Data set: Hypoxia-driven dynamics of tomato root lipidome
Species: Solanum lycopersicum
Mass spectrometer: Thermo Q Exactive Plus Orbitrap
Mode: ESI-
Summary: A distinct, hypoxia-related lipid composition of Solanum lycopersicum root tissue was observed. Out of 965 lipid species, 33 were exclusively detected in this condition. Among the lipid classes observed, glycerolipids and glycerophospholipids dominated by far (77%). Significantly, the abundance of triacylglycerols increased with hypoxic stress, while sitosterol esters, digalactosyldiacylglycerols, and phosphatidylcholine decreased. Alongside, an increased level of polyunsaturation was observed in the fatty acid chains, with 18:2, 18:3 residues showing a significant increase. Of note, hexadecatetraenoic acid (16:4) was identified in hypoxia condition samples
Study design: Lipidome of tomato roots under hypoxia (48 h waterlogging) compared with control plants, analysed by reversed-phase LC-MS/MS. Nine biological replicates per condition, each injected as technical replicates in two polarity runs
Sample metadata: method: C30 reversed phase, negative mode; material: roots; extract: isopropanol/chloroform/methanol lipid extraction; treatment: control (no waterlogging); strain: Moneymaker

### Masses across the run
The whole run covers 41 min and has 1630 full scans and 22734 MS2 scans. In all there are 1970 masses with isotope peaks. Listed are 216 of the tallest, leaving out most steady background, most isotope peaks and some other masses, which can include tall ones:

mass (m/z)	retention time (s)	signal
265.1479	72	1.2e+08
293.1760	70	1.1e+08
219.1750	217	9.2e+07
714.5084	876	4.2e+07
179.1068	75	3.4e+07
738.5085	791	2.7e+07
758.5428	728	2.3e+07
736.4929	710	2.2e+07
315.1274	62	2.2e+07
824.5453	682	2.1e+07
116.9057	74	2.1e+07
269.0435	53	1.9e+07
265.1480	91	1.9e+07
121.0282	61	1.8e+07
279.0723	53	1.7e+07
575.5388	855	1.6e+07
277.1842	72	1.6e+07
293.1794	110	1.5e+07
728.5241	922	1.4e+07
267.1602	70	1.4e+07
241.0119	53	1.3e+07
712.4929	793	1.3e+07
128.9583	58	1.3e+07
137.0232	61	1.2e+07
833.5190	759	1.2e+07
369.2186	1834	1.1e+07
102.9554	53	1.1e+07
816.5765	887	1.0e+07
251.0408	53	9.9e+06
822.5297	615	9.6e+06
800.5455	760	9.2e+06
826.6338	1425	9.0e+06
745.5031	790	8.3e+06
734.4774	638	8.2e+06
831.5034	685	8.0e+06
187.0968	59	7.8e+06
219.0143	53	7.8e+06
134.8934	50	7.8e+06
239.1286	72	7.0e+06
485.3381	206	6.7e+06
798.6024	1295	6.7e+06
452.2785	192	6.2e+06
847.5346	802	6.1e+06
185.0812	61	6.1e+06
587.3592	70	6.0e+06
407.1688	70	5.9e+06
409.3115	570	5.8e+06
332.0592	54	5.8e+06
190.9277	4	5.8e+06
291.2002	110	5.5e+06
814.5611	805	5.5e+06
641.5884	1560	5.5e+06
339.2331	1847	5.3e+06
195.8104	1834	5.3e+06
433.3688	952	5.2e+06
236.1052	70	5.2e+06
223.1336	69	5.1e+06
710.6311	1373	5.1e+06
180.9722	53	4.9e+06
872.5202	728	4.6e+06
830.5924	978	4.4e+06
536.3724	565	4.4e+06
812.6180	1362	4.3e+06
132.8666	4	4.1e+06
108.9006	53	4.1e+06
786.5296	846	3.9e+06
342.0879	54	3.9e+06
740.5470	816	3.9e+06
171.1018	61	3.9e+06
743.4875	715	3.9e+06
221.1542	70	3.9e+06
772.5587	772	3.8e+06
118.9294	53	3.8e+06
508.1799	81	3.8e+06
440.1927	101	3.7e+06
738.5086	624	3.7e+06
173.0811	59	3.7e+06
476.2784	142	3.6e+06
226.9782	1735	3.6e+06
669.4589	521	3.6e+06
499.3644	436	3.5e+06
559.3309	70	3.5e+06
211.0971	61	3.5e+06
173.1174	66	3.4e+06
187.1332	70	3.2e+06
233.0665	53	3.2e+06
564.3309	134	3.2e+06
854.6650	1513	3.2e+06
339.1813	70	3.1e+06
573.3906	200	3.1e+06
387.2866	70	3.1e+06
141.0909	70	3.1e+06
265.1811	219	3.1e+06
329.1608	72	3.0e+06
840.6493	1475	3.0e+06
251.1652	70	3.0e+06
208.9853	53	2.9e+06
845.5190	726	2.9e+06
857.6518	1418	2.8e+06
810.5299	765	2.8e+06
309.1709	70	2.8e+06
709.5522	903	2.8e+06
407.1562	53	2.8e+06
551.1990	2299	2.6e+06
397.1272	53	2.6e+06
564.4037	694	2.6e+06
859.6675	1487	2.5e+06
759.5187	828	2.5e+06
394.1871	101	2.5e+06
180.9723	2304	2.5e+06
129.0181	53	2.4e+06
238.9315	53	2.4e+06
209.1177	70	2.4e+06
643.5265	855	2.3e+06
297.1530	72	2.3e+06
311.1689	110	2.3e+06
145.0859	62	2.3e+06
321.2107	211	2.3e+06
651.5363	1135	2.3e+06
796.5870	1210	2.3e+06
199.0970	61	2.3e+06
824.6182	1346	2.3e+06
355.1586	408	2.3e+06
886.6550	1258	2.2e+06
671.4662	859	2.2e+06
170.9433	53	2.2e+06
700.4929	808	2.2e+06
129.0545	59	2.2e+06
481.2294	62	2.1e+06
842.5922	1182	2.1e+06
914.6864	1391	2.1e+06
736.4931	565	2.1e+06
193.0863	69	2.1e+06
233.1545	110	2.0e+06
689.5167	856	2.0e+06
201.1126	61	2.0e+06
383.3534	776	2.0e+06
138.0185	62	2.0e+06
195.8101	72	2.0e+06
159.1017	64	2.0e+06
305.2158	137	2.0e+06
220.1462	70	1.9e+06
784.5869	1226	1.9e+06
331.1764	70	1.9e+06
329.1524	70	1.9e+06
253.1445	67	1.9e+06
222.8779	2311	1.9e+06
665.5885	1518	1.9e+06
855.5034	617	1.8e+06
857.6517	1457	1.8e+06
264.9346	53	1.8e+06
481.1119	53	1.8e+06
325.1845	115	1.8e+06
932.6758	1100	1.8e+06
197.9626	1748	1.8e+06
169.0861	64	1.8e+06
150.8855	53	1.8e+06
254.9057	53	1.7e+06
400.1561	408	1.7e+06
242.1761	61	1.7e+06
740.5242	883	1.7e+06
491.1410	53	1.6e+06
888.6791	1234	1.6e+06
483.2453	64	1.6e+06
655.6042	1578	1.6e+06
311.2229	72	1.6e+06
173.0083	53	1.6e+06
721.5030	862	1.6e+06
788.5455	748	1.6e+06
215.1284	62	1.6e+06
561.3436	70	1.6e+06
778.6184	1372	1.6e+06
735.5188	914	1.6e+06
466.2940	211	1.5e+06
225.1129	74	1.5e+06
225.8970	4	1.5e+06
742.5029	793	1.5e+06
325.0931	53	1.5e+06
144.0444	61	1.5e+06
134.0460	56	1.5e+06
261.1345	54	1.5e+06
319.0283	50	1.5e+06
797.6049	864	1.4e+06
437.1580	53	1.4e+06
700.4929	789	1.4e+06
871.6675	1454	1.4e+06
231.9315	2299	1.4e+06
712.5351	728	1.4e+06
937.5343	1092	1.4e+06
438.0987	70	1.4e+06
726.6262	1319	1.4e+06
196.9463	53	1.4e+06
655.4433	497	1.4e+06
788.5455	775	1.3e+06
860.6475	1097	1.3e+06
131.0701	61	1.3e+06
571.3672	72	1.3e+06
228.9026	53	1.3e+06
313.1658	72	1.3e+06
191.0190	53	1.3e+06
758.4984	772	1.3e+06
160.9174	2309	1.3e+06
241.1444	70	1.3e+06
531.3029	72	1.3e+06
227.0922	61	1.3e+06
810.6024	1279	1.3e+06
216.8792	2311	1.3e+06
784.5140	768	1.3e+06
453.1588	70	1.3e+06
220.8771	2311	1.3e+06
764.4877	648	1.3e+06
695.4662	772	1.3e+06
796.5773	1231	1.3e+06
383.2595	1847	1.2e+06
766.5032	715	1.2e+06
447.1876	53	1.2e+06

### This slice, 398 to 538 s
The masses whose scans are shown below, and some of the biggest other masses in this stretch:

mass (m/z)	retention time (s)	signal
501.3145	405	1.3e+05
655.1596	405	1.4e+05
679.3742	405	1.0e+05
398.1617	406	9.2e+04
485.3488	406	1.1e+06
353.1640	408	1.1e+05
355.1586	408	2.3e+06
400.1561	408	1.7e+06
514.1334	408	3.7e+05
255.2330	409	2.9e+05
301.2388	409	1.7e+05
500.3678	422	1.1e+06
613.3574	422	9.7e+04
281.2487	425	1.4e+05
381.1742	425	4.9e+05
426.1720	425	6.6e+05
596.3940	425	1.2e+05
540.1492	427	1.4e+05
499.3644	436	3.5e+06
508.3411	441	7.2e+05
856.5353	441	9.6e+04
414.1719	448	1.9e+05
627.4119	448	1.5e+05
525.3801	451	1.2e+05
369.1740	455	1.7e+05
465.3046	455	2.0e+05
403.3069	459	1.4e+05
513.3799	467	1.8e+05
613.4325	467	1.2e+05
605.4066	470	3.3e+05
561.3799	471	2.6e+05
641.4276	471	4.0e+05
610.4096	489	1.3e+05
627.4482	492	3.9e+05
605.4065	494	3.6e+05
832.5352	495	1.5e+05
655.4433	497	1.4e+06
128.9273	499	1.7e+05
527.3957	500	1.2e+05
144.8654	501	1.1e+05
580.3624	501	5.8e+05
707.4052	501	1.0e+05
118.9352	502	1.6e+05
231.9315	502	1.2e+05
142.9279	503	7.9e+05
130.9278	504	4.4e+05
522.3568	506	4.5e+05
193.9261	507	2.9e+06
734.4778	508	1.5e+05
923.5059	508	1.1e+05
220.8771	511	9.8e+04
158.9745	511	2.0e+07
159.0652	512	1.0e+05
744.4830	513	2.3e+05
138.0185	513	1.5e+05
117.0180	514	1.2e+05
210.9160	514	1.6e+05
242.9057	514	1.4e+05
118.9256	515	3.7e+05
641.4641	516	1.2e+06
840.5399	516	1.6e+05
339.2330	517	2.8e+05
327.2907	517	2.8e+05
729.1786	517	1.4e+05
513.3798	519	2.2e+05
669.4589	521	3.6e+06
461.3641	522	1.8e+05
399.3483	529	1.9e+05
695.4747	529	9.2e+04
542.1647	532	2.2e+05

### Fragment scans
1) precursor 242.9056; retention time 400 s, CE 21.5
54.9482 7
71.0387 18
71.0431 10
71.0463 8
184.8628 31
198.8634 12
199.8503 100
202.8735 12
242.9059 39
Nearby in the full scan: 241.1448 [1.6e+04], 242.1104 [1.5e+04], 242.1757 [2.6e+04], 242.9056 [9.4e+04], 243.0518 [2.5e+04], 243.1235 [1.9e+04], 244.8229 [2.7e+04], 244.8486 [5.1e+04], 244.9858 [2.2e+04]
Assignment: Reads as inorganic or metal-containing ion.

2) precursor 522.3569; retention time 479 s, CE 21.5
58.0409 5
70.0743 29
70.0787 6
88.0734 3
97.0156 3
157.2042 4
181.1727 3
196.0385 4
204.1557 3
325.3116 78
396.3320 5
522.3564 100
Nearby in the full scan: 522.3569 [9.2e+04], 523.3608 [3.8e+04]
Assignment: Level 3: LPE 21:0 | C26H54NO7P | [M-H]-.
Peak assignments: 196.0385 C5H11NO5P-; 325.3116 C21H41O2-; 522.3564 precursor

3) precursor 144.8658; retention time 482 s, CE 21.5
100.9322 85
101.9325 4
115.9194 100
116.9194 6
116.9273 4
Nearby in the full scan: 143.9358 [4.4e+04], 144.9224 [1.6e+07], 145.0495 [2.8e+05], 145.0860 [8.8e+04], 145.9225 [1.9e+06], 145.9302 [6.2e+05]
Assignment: Reads as inorganic or metal-containing ion. The spectrum may be mixed.

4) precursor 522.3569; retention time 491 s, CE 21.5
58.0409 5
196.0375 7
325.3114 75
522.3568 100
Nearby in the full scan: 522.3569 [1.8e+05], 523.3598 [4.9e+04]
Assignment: Fragments are those of a lysophosphatidylethanolamine. Mass fits LPE 21:0, C26H54NO7P, as [M-H]-.
Peak assignments: 196.0375 C5H11NO5P-; 325.3114 C21H41O2-; 522.3568 precursor

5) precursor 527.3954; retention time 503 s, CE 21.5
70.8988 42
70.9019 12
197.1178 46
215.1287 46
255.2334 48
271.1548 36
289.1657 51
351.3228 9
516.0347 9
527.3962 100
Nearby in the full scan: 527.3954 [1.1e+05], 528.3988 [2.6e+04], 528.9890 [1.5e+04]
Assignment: Composition C30H55O7-; not identified further. Likely class: Glycerolipids.
Peak assignments: 197.1178 C11H17O3-; 215.1287 C11H19O4-; 255.2334 C16H31O2-; 271.1548 C14H23O5-; 289.1657 C14H25O6-; 527.3962 precursor

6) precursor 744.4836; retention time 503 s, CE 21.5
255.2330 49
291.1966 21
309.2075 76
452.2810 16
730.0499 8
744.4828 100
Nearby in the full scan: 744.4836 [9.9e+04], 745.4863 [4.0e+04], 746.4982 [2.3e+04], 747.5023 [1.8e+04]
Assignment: Composition C39H71NO10P-; not identified further. Likely class: Glycerophospholipids.
Peak assignments: 255.2330 C16H31O2-; 291.1966 C18H27O3-; 309.2075 C18H29O4-; 744.4828 precursor

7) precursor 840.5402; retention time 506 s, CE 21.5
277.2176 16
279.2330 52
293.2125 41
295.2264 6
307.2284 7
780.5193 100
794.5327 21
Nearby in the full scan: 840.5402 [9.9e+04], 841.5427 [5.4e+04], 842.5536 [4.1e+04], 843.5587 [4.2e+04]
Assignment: Composition C45H79NO11P-; not identified further. Likely class: Glycerophospholipids.
Peak assignments: 277.2176 C18H29O2-; 279.2330 C18H31O2-; 293.2125 C18H29O3-; 307.2284 C19H31O3-; 780.5193 C43H75NO9P- loss of C2H4O2; 794.5327 C44H77NO9P- loss of CH2O2

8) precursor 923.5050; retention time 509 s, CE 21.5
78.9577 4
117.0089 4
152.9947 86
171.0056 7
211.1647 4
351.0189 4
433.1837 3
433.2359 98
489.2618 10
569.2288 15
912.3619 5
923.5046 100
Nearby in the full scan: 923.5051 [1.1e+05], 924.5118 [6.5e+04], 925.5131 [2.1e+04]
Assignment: DLCL 36:4, CCCCCC=CC=CCCCCCCCCC(=O)OCC(O)COP(=O)(O)OCC(O)COP(=O)(O)OCC(O)COC(=O)CCCCCCCCC=CC=CCCCCC or a close isomer (C45H82O15P2, [M-H]-). Likely class: Glycerophospholipids.
Peak assignments: 171.0056 C3H8O6P-; 351.0189 C15H13O6P2-; 433.2359 C21H38O7P-; 489.2618 C24H42O8P-; 569.2288 C24H43O11P2-; 923.5046 precursor
Possible structures for C45H82O15P2 [M-H]- (probability): DLCL 36:4, CCCCCC=CC=CCCCCCCCCC(=O)OCC(O)COP(=O)(O)OCC(O)COP(=O)(O)OCC(O)COC(=O)CCCCCCCCC=CC=CCCCCC: 33%; not listed: 67%

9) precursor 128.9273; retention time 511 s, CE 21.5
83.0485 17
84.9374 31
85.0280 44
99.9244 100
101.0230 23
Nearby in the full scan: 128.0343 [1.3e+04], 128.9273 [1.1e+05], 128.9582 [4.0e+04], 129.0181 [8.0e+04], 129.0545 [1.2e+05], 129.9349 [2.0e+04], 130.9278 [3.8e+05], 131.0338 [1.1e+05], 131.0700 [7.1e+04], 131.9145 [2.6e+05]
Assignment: Reads as inorganic or metal-containing ion. This scan alone may not settle the call. The spectrum may be mixed.

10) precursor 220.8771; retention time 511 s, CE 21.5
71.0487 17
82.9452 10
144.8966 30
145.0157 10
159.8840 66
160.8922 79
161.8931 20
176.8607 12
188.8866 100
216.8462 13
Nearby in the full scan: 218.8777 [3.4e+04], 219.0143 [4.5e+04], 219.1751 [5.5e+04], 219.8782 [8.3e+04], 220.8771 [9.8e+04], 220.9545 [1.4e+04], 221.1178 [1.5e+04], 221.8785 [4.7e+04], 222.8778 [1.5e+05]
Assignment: Reads as inorganic or metal-containing ion.

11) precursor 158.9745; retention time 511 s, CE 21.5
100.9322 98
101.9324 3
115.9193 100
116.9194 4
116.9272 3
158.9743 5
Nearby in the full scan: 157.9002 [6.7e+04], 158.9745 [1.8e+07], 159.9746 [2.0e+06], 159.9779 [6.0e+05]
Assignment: Reads as inorganic or metal-containing ion.

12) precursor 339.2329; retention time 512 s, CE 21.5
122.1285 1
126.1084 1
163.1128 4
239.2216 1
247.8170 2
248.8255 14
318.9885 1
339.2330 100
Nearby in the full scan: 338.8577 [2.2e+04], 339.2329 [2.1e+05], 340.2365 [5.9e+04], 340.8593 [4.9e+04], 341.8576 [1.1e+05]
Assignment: Composition C23H31O2-; not identified further.

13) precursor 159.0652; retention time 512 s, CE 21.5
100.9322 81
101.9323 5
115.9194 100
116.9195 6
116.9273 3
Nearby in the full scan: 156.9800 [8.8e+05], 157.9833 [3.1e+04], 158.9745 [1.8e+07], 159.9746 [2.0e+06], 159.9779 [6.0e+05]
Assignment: Reads as inorganic or metal-containing ion. The spectrum may be mixed.

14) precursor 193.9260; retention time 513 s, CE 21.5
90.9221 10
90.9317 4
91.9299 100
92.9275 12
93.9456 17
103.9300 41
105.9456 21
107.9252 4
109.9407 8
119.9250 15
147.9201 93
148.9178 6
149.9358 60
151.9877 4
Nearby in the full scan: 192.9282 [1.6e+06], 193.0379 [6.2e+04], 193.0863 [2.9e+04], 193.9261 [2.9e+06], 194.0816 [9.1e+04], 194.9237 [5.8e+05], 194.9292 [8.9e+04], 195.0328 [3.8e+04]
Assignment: Reads as inorganic or metal-containing ion.

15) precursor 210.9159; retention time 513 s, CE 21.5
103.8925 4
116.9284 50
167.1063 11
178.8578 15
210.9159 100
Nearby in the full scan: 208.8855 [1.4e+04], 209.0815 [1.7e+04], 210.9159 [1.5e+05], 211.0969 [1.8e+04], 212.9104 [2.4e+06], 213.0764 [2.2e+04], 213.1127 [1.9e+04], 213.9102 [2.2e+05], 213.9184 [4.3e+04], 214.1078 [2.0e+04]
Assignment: Reads as inorganic or metal-containing ion. This scan alone may not settle the call.

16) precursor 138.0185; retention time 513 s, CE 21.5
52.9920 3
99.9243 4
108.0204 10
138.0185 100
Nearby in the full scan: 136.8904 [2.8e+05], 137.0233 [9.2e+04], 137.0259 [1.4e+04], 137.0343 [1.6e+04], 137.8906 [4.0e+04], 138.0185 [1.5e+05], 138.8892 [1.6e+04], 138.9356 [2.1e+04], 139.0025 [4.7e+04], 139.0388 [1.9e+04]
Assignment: Reads as inorganic or metal-containing ion. This scan alone may not settle the call.

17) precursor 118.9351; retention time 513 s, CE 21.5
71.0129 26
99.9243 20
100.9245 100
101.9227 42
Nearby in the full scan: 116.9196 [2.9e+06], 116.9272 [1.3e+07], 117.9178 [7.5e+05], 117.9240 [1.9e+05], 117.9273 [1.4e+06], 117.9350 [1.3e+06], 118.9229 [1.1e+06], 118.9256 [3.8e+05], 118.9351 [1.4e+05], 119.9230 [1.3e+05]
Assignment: Reads as inorganic or metal-containing ion. This scan alone may not settle the call. The spectrum may be mixed.

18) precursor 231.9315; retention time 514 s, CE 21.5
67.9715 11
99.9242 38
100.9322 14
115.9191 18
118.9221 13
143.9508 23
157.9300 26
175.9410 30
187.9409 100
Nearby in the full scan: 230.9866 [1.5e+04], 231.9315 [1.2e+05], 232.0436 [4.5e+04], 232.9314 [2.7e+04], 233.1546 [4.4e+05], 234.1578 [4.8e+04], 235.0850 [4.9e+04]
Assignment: Reads as inorganic or metal-containing ion.

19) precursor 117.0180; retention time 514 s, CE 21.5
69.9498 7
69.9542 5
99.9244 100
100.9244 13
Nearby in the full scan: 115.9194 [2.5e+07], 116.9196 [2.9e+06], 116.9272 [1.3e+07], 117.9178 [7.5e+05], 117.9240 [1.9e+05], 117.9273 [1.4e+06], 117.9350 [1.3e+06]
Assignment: Reads as inorganic or metal-containing ion. The spectrum may be mixed.

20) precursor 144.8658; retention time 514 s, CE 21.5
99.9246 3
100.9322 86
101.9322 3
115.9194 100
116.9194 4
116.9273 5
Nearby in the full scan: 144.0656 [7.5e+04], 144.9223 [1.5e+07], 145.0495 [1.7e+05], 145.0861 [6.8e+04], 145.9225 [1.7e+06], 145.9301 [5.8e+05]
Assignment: Reads as inorganic or metal-containing ion. The spectrum may be mixed.

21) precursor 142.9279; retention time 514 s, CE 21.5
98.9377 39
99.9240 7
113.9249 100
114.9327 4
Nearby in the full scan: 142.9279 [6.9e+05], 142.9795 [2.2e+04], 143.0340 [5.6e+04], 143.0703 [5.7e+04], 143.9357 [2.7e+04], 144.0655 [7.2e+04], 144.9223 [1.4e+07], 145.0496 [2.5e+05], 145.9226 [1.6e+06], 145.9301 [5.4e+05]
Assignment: Reads as inorganic or metal-containing ion.

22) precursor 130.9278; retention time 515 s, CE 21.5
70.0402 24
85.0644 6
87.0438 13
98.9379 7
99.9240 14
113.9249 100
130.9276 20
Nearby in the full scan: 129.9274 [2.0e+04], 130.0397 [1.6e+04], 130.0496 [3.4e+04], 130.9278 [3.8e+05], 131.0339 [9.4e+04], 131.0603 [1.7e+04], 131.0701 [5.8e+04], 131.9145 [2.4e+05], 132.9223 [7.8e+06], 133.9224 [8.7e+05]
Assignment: Reads as inorganic or metal-containing ion.

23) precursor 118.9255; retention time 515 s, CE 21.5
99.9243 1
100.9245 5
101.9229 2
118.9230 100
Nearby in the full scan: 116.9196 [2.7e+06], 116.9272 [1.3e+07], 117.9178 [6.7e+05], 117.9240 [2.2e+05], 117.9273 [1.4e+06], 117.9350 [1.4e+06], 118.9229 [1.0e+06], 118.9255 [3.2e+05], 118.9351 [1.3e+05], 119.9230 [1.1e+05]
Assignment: Reads as inorganic or metal-containing ion.

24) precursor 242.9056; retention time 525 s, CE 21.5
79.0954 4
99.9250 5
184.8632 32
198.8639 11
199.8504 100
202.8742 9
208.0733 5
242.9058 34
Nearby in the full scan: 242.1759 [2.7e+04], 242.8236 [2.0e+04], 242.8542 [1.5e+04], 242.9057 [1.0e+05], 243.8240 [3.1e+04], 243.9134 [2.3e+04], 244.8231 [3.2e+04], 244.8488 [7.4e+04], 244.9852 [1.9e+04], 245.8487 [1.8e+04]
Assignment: Reads as inorganic or metal-containing ion.

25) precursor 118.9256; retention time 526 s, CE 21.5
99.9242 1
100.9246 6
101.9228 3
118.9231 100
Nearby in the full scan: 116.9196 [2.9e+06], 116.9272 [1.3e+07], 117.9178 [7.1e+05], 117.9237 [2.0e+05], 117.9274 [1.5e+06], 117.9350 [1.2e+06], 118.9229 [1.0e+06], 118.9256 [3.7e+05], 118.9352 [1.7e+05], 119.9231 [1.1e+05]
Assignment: Reads as inorganic or metal-containing ion.

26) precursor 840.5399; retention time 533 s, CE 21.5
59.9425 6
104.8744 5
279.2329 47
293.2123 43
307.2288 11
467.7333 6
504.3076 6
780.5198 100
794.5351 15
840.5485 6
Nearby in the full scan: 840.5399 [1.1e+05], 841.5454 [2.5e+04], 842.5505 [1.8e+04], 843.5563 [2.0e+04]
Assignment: Composition C45H79NO11P-; not identified further. Likely class: Glycerophospholipids.
Peak assignments: 279.2329 C18H31O2-; 293.2123 C18H29O3-; 307.2288 C19H31O3-; 780.5198 C43H75NO9P- loss of C2H4O2; 794.5351 C44H77NO9P- loss of CH2O2; 840.5485 precursor

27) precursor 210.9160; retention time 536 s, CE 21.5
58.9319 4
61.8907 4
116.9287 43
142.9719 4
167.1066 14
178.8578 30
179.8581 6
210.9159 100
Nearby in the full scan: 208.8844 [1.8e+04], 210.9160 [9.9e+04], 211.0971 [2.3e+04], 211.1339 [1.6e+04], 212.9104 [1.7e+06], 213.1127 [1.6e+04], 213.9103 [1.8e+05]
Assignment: Reads as inorganic or metal-containing ion.

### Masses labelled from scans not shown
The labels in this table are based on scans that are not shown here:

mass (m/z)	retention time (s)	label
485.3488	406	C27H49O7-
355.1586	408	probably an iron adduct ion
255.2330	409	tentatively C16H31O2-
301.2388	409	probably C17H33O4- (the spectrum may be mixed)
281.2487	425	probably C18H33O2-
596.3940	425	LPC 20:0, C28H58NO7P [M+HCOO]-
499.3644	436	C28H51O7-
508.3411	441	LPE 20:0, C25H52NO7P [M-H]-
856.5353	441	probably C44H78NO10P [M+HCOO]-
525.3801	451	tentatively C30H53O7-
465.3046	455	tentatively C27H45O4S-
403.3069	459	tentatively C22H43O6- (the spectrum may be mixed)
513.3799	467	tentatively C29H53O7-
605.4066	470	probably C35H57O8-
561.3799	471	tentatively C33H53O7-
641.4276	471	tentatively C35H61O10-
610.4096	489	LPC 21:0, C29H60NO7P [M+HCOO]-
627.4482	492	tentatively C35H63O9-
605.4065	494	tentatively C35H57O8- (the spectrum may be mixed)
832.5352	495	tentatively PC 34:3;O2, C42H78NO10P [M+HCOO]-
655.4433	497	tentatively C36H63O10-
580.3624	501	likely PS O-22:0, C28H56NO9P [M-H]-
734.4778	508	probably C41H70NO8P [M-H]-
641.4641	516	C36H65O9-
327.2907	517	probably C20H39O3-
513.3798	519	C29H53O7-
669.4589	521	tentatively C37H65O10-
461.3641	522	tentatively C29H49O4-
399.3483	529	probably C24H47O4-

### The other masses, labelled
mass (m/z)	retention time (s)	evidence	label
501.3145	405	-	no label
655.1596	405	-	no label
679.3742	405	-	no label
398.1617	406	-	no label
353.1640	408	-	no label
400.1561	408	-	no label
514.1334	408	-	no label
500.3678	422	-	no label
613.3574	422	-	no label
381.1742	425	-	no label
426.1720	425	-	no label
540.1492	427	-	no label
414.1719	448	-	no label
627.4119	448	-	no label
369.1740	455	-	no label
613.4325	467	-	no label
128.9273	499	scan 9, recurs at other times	probably an inorganic or metal-containing ion (perhaps background, or a peak's tail)
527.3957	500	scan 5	C30H55O7-
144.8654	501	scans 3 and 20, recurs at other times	probably an inorganic or metal-containing ion (perhaps background, or a peak's tail)
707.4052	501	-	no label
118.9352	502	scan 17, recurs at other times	probably an inorganic or metal-containing ion (perhaps background, or a peak's tail)
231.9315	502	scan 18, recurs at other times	probably an inorganic or metal-containing ion (perhaps background, or a peak's tail)
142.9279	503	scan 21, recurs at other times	probably an inorganic or metal-containing ion (perhaps background, or a peak's tail)
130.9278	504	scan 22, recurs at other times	probably an inorganic or metal-containing ion (perhaps background, or a peak's tail)
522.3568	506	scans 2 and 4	LPE 21:0, C26H54NO7P [M-H]-
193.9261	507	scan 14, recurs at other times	probably an inorganic or metal-containing ion (perhaps background, or a peak's tail)
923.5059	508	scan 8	DLCL 36:4 or an isomer, C45H82O15P2 [M-H]-
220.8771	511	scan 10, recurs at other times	probably an inorganic or metal-containing ion (perhaps background, or a peak's tail)
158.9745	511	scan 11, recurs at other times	probably an inorganic or metal-containing ion (perhaps background, or a peak's tail)
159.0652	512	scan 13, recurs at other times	probably an inorganic or metal-containing ion (perhaps background, or a peak's tail)
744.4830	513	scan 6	C39H71NO10P-
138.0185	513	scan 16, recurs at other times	probably an inorganic or metal-containing ion (perhaps background, or a peak's tail)
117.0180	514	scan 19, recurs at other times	probably an inorganic or metal-containing ion (perhaps background, or a peak's tail)
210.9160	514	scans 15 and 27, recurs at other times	probably an inorganic or metal-containing ion (perhaps background, or a peak's tail)
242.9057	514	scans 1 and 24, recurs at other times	probably an inorganic or metal-containing ion (perhaps background, or a peak's tail)
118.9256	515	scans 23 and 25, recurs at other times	probably an inorganic or metal-containing ion (perhaps background, or a peak's tail)
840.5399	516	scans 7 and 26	C45H79NO11P-
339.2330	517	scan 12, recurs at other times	probably C23H31O2- (perhaps background, or a peak's tail)
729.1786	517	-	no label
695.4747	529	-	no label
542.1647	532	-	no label